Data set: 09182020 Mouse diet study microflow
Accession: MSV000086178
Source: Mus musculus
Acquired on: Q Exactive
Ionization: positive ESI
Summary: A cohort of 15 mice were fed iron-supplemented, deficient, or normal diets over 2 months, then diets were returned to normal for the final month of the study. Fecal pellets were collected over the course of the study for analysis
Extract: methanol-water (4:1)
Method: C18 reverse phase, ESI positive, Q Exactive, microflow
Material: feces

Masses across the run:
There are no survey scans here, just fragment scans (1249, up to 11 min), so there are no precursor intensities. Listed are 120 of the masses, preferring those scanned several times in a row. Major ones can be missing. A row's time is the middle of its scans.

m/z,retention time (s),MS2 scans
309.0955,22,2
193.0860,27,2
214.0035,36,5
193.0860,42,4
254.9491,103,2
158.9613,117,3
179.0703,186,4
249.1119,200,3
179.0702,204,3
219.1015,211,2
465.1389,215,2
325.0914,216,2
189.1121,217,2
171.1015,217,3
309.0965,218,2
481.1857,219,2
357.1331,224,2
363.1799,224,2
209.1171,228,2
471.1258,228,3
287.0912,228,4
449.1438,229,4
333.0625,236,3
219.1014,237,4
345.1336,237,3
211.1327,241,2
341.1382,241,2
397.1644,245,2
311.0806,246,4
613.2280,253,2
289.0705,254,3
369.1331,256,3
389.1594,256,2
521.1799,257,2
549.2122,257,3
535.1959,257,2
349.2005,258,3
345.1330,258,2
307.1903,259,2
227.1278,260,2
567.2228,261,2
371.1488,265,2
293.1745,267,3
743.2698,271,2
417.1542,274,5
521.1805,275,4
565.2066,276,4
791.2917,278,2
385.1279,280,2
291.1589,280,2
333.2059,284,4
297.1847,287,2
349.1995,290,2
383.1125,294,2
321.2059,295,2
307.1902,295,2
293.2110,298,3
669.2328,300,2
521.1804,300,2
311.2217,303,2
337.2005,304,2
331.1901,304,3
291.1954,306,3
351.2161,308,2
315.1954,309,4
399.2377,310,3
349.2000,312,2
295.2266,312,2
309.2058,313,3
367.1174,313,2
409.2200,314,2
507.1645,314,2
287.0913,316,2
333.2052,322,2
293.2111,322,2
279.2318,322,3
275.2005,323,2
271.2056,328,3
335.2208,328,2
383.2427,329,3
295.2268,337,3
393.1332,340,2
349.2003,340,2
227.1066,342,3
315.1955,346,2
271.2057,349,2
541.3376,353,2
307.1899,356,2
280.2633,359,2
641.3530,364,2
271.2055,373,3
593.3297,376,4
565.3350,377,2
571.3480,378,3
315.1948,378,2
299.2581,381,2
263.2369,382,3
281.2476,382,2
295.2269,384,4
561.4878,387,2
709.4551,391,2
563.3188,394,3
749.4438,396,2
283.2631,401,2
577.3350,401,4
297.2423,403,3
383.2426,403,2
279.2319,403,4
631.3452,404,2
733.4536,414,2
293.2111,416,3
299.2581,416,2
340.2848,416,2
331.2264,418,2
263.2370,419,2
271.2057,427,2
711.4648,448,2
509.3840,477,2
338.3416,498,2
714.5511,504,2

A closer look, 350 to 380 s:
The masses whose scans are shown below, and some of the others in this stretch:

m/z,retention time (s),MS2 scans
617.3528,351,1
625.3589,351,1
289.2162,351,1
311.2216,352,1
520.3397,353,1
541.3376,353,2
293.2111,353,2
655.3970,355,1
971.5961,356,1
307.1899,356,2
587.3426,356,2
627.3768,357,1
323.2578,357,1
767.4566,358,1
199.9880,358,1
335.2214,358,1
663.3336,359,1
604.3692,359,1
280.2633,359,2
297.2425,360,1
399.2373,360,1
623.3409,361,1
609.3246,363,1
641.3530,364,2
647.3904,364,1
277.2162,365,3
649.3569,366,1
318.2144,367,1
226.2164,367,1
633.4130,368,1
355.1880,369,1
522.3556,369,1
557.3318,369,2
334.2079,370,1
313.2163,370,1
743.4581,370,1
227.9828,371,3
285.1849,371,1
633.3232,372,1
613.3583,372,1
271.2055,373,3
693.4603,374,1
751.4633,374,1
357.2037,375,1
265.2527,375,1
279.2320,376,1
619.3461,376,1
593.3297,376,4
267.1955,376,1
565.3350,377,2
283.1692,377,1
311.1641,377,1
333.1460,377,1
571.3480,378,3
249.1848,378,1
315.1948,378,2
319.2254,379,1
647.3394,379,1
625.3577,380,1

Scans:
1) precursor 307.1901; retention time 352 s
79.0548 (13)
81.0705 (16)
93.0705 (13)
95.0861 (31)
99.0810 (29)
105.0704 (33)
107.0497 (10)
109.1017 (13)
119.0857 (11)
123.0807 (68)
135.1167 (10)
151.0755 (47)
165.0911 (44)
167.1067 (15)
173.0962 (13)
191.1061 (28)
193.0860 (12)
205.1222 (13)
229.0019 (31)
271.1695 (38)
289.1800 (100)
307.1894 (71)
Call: Composition C18H27O4+; not identified further.
Peaks: m/z 307.1894 precursor | m/z 289.1800 C18H25O3+ loss of H2O | m/z 271.1695 C18H23O2+ loss of 2 H2O | m/z 205.1222 C13H17O2+ | m/z 193.0860 C11H13O3+ | m/z 191.1061 C12H15O2+ | m/z 173.0962 C12H13O+ | m/z 167.1067 C10H15O2+ | m/z 165.0911 C10H13O2+ | m/z 151.0755 C9H11O2+ | m/z 135.1167 C10H15+ | m/z 123.0807 C8H11O+ | m/z 119.0857 C9H11+ | m/z 109.1017 C8H13+ | m/z 107.0497 C7H7O+ | m/z 105.0704 C8H9+ | m/z 99.0810 C6H11O+ | m/z 95.0861 C7H11+ | m/z 93.0705 C7H9+ | m/z 81.0705 C6H9+ | m/z 79.0548 C6H7+

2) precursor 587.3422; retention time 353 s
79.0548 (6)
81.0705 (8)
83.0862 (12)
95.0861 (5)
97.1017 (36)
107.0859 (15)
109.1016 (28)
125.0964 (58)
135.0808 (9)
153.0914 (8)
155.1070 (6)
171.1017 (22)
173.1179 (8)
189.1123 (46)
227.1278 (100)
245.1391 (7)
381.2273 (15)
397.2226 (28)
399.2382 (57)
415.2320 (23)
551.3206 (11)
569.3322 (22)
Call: Best ion formula, uncertain: C30H51O11+.
Peaks: m/z 569.3322 C30H49O10+ loss of H2O | m/z 399.2382 C21H35O7+ | m/z 397.2226 C21H33O7+ | m/z 381.2273 C21H33O6+ | m/z 245.1391 C12H21O5+ | m/z 227.1278 C12H19O4+ | m/z 189.1123 C9H17O4+ | m/z 173.1179 C9H17O3+ | m/z 171.1017 C9H15O3+ | m/z 155.1070 C9H15O2+ | m/z 153.0914 C9H13O2+ | m/z 135.0808 C9H11O+ | m/z 125.0964 C8H13O+ | m/z 109.1016 C8H13+ | m/z 107.0859 C8H11+ | m/z 97.1017 C7H13+ | m/z 95.0861 C7H11+ | m/z 83.0862 C6H11+ | m/z 81.0705 C6H9+ | m/z 79.0548 C6H7+

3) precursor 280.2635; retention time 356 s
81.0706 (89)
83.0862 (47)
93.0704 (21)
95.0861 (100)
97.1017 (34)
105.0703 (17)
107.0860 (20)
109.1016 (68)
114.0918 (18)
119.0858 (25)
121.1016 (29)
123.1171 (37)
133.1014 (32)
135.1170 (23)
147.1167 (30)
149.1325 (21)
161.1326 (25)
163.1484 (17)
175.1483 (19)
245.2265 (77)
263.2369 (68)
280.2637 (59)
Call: Probably FA 18:2 amide, C18H33NO, as [M+H]+.
Peaks: m/z 280.2637 precursor | m/z 263.2369 C18H31O+ loss of NH3 | m/z 245.2265 C18H29+ loss of H2O + NH3 | m/z 163.1484 C12H19+ | m/z 149.1325 C11H17+ | m/z 147.1167 C11H15+ | m/z 135.1170 C10H15+ | m/z 133.1014 C10H13+ | m/z 123.1171 C9H15+ | m/z 121.1016 C9H13+ | m/z 119.0858 C9H11+ | m/z 114.0918 C6H12NO+ | m/z 109.1016 C8H13+ | m/z 107.0860 C8H11+ | m/z 105.0703 C8H9+ | m/z 97.1017 C7H13+ | m/z 95.0861 C7H11+ | m/z 93.0704 C7H9+ | m/z 83.0862 C6H11+ | m/z 81.0706 C6H9+

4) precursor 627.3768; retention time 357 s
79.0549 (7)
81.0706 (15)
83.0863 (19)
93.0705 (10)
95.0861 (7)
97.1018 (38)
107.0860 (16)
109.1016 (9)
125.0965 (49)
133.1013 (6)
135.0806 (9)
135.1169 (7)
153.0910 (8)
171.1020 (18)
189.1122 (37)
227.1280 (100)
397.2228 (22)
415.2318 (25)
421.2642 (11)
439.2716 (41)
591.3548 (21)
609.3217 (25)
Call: Small ions: 171.1020 C9H15O3+, 135.1169 C10H15+, 135.0806 C9H11O+, 133.1013 C10H13+, 125.0965 C8H13O+, 109.1016 C8H13+, 107.0860 C8H11+, 97.1018 C7H13+, 95.0861 C7H11+, 93.0705 C7H9+.

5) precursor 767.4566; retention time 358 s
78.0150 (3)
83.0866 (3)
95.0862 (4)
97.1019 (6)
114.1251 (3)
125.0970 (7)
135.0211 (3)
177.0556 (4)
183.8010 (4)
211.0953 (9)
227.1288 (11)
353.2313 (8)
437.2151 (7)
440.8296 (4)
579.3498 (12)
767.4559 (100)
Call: Likely formula C39H68O13 ([M+Na]+, ion C39H68NaO13+).
Peaks: m/z 767.4559 precursor | m/z 437.2151 C21H34NaO8+ | m/z 353.2313 C18H34NaO5+ | m/z 227.1288 C12H19O4+ | m/z 211.0953 C9H16NaO4+ | m/z 177.0556 C10H9O3+ | m/z 125.0970 C8H13O+ | m/z 97.1019 C7H13+ | m/z 95.0862 C7H11+ | m/z 83.0866 C6H11+

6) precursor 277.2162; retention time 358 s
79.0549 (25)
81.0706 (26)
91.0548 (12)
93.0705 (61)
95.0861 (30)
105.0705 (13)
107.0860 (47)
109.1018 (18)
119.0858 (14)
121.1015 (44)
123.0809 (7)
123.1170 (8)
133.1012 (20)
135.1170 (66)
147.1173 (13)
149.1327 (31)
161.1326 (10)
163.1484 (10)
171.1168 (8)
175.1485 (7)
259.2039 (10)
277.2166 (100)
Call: Composition C18H29O2+; not identified further.
Peaks: m/z 277.2166 precursor | m/z 175.1485 C13H19+ | m/z 163.1484 C12H19+ | m/z 161.1326 C12H17+ | m/z 149.1327 C11H17+ | m/z 147.1173 C11H15+ | m/z 135.1170 C10H15+ | m/z 133.1012 C10H13+ | m/z 123.1170 C9H15+ | m/z 123.0809 C8H11O+ | m/z 121.1015 C9H13+ | m/z 119.0858 C9H11+ | m/z 109.1018 C8H13+ | m/z 107.0860 C8H11+ | m/z 105.0705 C8H9+ | m/z 95.0861 C7H11+ | m/z 93.0705 C7H9+ | m/z 91.0548 C7H7+ | m/z 81.0706 C6H9+ | m/z 79.0549 C6H7+

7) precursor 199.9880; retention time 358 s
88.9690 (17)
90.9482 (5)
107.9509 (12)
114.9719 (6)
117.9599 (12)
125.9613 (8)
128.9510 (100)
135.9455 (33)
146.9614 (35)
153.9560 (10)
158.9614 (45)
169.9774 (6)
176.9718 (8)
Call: Reads as inorganic or metal-containing ion.

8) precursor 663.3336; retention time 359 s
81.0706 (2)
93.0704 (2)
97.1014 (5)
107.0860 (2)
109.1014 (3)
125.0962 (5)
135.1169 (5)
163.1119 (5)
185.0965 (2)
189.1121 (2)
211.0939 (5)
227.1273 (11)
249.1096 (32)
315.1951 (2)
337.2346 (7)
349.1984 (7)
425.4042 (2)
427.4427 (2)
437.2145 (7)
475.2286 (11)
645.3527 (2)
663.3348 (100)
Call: Likely formula C33H52O12 ([M+Na]+, ion C33H52NaO12+). Another ion of the same compound would help confirm this.
Peaks: m/z 663.3348 precursor | m/z 437.2145 C21H34NaO8+ | m/z 349.1984 C18H30NaO5+ | m/z 249.1096 C12H18NaO4+ | m/z 211.0939 C9H16NaO4+ | m/z 189.1121 C9H17O4+ | m/z 185.0965 C13H13O+ | m/z 163.1119 C11H15O+ | m/z 135.1169 C10H15+ | m/z 125.0962 C8H13O+ | m/z 109.1014 C8H13+ | m/z 107.0860 C8H11+ | m/z 97.1014 C7H13+ | m/z 93.0704 C7H9+ | m/z 81.0706 C6H9+

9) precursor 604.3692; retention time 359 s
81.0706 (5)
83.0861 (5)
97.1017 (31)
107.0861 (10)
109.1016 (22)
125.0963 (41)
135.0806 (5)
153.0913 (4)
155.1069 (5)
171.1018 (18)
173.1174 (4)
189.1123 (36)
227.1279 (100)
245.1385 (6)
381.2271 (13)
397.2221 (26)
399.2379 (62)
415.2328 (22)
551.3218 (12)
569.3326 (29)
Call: Best ion formula, uncertain: C30H54NO11+.
Peaks: m/z 569.3326 C30H49O10+ loss of H2O + NH3 | m/z 551.3218 C30H47O9+ loss of 2 H2O + NH3 | m/z 415.2328 C21H35O8+ | m/z 399.2379 C21H35O7+ | m/z 397.2221 C21H33O7+ | m/z 381.2271 C21H33O6+ | m/z 245.1385 C12H21O5+ | m/z 227.1279 C12H19O4+ | m/z 189.1123 C9H17O4+ | m/z 173.1174 C9H17O3+ | m/z 171.1018 C9H15O3+ | m/z 155.1069 C9H15O2+ | m/z 153.0913 C9H13O2+ | m/z 135.0806 C9H11O+ | m/z 125.0963 C8H13O+ | m/z 109.1016 C8H13+ | m/z 107.0861 C8H11+ | m/z 97.1017 C7H13+ | m/z 83.0861 C6H11+ | m/z 81.0706 C6H9+

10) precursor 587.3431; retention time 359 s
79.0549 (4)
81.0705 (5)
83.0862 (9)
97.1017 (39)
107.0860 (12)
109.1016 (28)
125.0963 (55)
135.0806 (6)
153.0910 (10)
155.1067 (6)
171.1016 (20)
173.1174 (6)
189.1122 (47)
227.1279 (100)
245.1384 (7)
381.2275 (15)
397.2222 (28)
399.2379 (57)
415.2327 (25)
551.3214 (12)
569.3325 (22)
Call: Best ion formula, uncertain: C30H51O11+.
Peaks: m/z 569.3325 C30H49O10+ loss of H2O | m/z 551.3214 C30H47O9+ loss of 2 H2O | m/z 415.2327 C21H35O8+ | m/z 399.2379 C21H35O7+ | m/z 397.2222 C21H33O7+ | m/z 381.2275 C21H33O6+ | m/z 245.1384 C12H21O5+ | m/z 227.1279 C12H19O4+ | m/z 189.1122 C9H17O4+ | m/z 173.1174 C9H17O3+ | m/z 171.1016 C9H15O3+ | m/z 155.1067 C9H15O2+ | m/z 153.0910 C9H13O2+ | m/z 135.0806 C9H11O+ | m/z 125.0963 C8H13O+ | m/z 109.1016 C8H13+ | m/z 107.0860 C8H11+ | m/z 97.1017 C7H13+ | m/z 83.0862 C6H11+ | m/z 81.0705 C6H9+ | m/z 79.0549 C6H7+

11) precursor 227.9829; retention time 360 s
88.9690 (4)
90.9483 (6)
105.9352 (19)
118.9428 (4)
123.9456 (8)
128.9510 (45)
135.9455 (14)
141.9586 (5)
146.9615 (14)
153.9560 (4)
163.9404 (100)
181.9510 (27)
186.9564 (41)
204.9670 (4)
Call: Reads as inorganic or metal-containing ion.

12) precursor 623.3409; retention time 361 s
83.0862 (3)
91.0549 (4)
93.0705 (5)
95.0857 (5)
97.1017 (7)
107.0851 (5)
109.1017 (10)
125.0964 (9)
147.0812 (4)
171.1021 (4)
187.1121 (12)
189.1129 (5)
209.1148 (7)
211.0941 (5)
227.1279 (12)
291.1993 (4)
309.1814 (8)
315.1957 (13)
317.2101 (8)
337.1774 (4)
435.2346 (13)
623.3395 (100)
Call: Best ion formula, uncertain: C31H52NaO11+. This spectrum alone may not be enough to confirm it.
Peaks: m/z 623.3395 precursor | m/z 317.2101 C18H30NaO3+ | m/z 315.1957 C20H27O3+ | m/z 227.1279 C12H19O4+ | m/z 211.0941 C9H16NaO4+ | m/z 209.1148 C10H18NaO3+ | m/z 189.1129 C9H17O4+ | m/z 187.1121 C13H15O+ | m/z 171.1021 C9H15O3+ | m/z 147.0812 C10H11O+ | m/z 125.0964 C8H13O+ | m/z 109.1017 C8H13+ | m/z 107.0851 C8H11+ | m/z 97.1017 C7H13+ | m/z 95.0857 C7H11+ | m/z 93.0705 C7H9+ | m/z 91.0549 C7H7+ | m/z 83.0862 C6H11+

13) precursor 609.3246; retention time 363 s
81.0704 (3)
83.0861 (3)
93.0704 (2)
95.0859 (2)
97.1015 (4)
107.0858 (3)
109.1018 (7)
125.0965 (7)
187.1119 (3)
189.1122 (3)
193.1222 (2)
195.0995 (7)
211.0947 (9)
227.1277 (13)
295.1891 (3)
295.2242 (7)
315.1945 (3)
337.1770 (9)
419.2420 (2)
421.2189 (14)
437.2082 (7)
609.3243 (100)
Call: Composition C30H50NaO11+; not identified further. Another ion of the same compound would help confirm this.
Peaks: m/z 609.3243 precursor | m/z 419.2420 C22H36NaO6+ | m/z 315.1945 C18H28NaO3+ | m/z 295.2242 C16H32NaO3+ | m/z 295.1891 C15H28NaO4+ | m/z 227.1277 C12H19O4+ | m/z 211.0947 C9H16NaO4+ | m/z 195.0995 C9H16NaO3+ | m/z 193.1222 C12H17O2+ | m/z 189.1122 C9H17O4+ | m/z 187.1119 C13H15O+ | m/z 125.0965 C8H13O+ | m/z 109.1018 C8H13+ | m/z 107.0858 C8H11+ | m/z 97.1015 C7H13+ | m/z 95.0859 C7H11+ | m/z 93.0704 C7H9+ | m/z 83.0861 C6H11+ | m/z 81.0704 C6H9+

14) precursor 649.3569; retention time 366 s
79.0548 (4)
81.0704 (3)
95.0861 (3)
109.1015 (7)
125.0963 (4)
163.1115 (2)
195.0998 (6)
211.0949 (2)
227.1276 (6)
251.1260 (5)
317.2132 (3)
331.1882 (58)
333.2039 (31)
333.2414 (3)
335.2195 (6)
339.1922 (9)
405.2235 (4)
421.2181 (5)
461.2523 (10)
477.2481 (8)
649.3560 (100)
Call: Small ions: 125.0963 C8H13O+, 109.1015 C8H13+, 79.0548 C6H7+.

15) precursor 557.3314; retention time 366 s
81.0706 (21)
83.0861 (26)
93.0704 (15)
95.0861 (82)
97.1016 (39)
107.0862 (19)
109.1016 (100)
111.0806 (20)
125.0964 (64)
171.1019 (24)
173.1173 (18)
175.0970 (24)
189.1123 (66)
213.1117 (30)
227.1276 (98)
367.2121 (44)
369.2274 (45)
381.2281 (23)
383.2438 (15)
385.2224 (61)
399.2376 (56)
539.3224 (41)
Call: Best ion formula, uncertain: C29H49O10+.
Peaks: m/z 539.3224 C29H47O9+ loss of H2O | m/z 399.2376 C21H35O7+ | m/z 385.2224 C20H33O7+ | m/z 383.2438 C21H35O6+ | m/z 381.2281 C21H33O6+ | m/z 369.2274 C20H33O6+ | m/z 367.2121 C20H31O6+ | m/z 227.1276 C12H19O4+ | m/z 213.1117 C11H17O4+ | m/z 189.1123 C9H17O4+ | m/z 175.0970 C8H15O4+ | m/z 173.1173 C9H17O3+ | m/z 171.1019 C9H15O3+ | m/z 125.0964 C8H13O+ | m/z 111.0806 C7H11O+ | m/z 109.1016 C8H13+ | m/z 107.0862 C8H11+ | m/z 97.1016 C7H13+ | m/z 95.0861 C7H11+ | m/z 93.0704 C7H9+ | m/z 83.0861 C6H11+ | m/z 81.0706 C6H9+

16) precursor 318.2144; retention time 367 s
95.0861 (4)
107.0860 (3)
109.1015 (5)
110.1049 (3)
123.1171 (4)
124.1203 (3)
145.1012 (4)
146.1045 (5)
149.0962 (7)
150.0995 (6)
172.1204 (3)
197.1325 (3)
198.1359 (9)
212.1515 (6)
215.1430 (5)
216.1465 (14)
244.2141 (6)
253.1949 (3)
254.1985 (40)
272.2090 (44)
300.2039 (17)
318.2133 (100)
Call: Mass differences fit H2O to 300.2039, CH2O2 to 272.2090, CH2O2 + H2O to 254.1985, C2H2O3 to 244.2141. Small ions: 149.0962 C10H13O+, 123.1171 C9H15+, 109.1015 C8H13+, 107.0860 C8H11+, 95.0861 C7H11+.

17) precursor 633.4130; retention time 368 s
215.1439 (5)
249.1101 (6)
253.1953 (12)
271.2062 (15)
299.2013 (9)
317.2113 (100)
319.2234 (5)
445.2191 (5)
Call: Best ion formula, uncertain: C40H57O6+.
Peaks: m/z 317.2113 C20H29O3+ | m/z 299.2013 C20H27O2+ | m/z 271.2062 C19H27O+ | m/z 253.1953 C19H25+ | m/z 215.1439 C15H19O+

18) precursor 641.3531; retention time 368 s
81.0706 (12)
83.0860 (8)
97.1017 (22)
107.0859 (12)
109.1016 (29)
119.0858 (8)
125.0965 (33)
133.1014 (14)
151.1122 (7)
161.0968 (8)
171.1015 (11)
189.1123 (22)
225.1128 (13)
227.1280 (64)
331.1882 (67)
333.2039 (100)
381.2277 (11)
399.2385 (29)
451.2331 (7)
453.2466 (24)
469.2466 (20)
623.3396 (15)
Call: Comes out with scan 8, and the two masses fit one molecule, C33H52O12, as [M+Na]+ there and [M+H]+ here. That would make the ion C33H53O12+.
Peaks: m/z 451.2331 C24H35O8+ | m/z 399.2385 C21H35O7+ | m/z 381.2277 C21H33O6+ | m/z 227.1280 C12H19O4+ | m/z 225.1128 C12H17O4+ | m/z 189.1123 C9H17O4+ | m/z 171.1015 C9H15O3+ | m/z 161.0968 C11H13O+ | m/z 151.1122 C10H15O+ | m/z 133.1014 C10H13+ | m/z 125.0965 C8H13O+ | m/z 119.0858 C9H11+ | m/z 109.1016 C8H13+ | m/z 107.0859 C8H11+ | m/z 97.1017 C7H13+ | m/z 83.0860 C6H11+ | m/z 81.0706 C6H9+

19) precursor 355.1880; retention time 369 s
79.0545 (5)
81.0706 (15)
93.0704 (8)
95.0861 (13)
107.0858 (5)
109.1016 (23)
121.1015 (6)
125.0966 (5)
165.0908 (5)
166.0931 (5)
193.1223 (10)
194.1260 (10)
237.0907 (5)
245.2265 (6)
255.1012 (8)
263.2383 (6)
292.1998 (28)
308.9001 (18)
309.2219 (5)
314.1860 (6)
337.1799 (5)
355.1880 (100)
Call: Composition C20H28NaO4+; not identified further. Another ion of the same compound would help confirm this.
Peaks: m/z 355.1880 precursor | m/z 314.1860 C18H27NaO3+• | m/z 193.1223 C12H17O2+ | m/z 165.0908 C10H13O2+ | m/z 125.0966 C8H13O+ | m/z 121.1015 C9H13+ | m/z 109.1016 C8H13+ | m/z 107.0858 C8H11+ | m/z 95.0861 C7H11+ | m/z 93.0704 C7H9+ | m/z 81.0706 C6H9+ | m/z 79.0545 C6H7+

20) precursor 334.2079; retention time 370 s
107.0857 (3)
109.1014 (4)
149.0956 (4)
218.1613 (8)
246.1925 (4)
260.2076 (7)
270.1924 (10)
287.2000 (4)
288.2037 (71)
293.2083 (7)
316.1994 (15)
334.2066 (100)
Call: Mass differences fit CH2O2 to 288.2037, CH2O2 + H2O to 270.1924, C2H2O3 to 260.2076. Small ions: 109.1014 C8H13+.

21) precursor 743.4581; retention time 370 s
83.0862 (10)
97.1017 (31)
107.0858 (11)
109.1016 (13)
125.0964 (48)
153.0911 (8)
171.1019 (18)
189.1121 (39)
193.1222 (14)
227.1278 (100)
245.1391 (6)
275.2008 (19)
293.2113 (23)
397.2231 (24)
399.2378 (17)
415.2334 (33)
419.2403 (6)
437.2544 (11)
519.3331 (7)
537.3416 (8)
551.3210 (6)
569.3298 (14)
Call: Small ions: 171.1019 C9H15O3+, 125.0964 C8H13O+, 109.1016 C8H13+, 107.0858 C8H11+, 97.1017 C7H13+.

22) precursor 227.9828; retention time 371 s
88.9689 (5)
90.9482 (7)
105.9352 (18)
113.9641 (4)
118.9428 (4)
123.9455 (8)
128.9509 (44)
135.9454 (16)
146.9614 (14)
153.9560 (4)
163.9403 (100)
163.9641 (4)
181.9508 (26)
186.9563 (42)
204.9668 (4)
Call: Reads as inorganic or metal-containing ion.

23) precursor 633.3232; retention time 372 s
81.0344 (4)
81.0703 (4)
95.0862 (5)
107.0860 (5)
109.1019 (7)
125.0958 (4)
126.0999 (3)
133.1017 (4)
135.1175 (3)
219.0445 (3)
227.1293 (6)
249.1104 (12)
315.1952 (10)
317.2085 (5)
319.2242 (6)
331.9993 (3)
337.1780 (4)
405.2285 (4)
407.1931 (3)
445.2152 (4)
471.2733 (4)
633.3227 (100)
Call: Small ions: 135.1175 C10H15+, 133.1017 C10H13+, 107.0860 C8H11+, 81.0703 C6H9+.

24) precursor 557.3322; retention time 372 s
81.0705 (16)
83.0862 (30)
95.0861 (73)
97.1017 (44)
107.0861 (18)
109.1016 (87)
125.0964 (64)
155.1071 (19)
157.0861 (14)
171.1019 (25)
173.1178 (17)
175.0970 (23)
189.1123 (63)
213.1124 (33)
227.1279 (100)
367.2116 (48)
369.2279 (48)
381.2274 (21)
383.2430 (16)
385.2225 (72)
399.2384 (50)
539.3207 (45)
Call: Best ion formula, uncertain: C29H49O10+.
Peaks: m/z 399.2384 C21H35O7+ | m/z 385.2225 C20H33O7+ | m/z 383.2430 C21H35O6+ | m/z 381.2274 C21H33O6+ | m/z 369.2279 C20H33O6+ | m/z 367.2116 C20H31O6+ | m/z 227.1279 C12H19O4+ | m/z 213.1124 C11H17O4+ | m/z 189.1123 C9H17O4+ | m/z 175.0970 C8H15O4+ | m/z 173.1178 C9H17O3+ | m/z 171.1019 C9H15O3+ | m/z 157.0861 C8H13O3+ | m/z 155.1071 C9H15O2+ | m/z 125.0964 C8H13O+ | m/z 109.1016 C8H13+ | m/z 107.0861 C8H11+ | m/z 97.1017 C7H13+ | m/z 95.0861 C7H11+ | m/z 83.0862 C6H11+ | m/z 81.0705 C6H9+

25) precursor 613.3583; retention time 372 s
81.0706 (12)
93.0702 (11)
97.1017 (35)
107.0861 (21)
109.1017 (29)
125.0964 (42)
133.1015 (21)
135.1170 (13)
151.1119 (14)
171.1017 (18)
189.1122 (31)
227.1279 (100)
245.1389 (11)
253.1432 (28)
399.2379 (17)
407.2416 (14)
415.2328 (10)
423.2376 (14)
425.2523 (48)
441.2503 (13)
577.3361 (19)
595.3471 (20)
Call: Likely formula C32H52O11 ([M+H]+, ion C32H53O11+).
Peaks: m/z 441.2503 C23H37O8+ | m/z 423.2376 C23H35O7+ | m/z 415.2328 C21H35O8+ | m/z 399.2379 C21H35O7+ | m/z 253.1432 C14H21O4+ | m/z 245.1389 C12H21O5+ | m/z 227.1279 C12H19O4+ | m/z 189.1122 C9H17O4+ | m/z 171.1017 C9H15O3+ | m/z 151.1119 C10H15O+ | m/z 135.1170 C10H15+ | m/z 133.1015 C10H13+ | m/z 125.0964 C8H13O+ | m/z 109.1017 C8H13+ | m/z 107.0861 C8H11+ | m/z 97.1017 C7H13+ | m/z 93.0702 C7H9+ | m/z 81.0706 C6H9+

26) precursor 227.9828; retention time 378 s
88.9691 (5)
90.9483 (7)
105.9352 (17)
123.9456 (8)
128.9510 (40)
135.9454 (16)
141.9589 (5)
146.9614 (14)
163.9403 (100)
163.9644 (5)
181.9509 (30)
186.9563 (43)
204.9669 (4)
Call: Reads as inorganic or metal-containing ion.

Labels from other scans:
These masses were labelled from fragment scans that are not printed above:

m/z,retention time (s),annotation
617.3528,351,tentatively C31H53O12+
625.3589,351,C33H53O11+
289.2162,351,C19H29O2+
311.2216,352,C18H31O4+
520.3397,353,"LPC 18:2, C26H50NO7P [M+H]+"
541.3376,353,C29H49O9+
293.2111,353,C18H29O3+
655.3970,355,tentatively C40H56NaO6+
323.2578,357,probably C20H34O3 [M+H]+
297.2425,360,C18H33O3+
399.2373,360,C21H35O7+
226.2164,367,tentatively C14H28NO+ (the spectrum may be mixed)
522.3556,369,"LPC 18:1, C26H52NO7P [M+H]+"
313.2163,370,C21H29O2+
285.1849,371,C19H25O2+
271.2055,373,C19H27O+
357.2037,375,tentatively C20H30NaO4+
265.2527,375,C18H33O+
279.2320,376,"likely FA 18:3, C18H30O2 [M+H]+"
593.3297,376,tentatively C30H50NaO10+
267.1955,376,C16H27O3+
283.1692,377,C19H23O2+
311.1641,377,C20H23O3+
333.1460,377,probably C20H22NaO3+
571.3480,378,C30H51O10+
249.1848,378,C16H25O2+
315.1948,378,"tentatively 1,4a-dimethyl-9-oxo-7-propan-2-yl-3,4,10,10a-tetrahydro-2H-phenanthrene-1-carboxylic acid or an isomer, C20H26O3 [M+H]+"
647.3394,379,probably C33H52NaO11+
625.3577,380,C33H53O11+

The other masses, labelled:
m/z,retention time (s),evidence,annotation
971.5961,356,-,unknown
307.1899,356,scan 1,C18H27O4+
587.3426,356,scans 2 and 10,tentatively C30H51O11+
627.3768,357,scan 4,unknown
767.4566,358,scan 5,probably C39H68O13 [M+Na]+
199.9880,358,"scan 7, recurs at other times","probably an inorganic or metal-containing ion (perhaps background, or a peak's tail)"
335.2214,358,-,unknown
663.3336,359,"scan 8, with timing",probably [M+Na]+ of the molecule that gives 641.3530 (C33H52O12)
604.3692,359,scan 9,tentatively C30H54NO11+
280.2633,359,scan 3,"likely FA 18:2 amide, C18H33NO [M+H]+"
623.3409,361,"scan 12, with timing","tentatively C31H52NaO11+, though it may just be [M+H-H2O]+ of the molecule that gives 641.3530 (C33H52O12)"
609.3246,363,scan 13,probably C30H50NaO11+
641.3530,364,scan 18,probably C33H52O12 [M+H]+
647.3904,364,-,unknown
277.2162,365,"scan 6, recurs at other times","C18H29O2+ (perhaps background, or a peak's tail)"
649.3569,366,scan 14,unknown
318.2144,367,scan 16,unknown
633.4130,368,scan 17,tentatively C40H57O6+
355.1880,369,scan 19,probably C20H28NaO4+
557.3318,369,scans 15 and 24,tentatively C29H49O10+
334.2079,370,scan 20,unknown
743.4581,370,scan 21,unknown
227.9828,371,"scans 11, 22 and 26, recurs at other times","probably an inorganic or metal-containing ion (perhaps background, or a peak's tail)"
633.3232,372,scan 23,unknown
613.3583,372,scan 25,probably C32H52O11 [M+H]+
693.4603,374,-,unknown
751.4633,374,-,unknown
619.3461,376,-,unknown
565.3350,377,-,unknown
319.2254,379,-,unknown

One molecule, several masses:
- At 364 s, 2 masses probably come from one molecule, C33H52O12: 641.3530 [M+H]+ and 663.3336 [M+Na]+.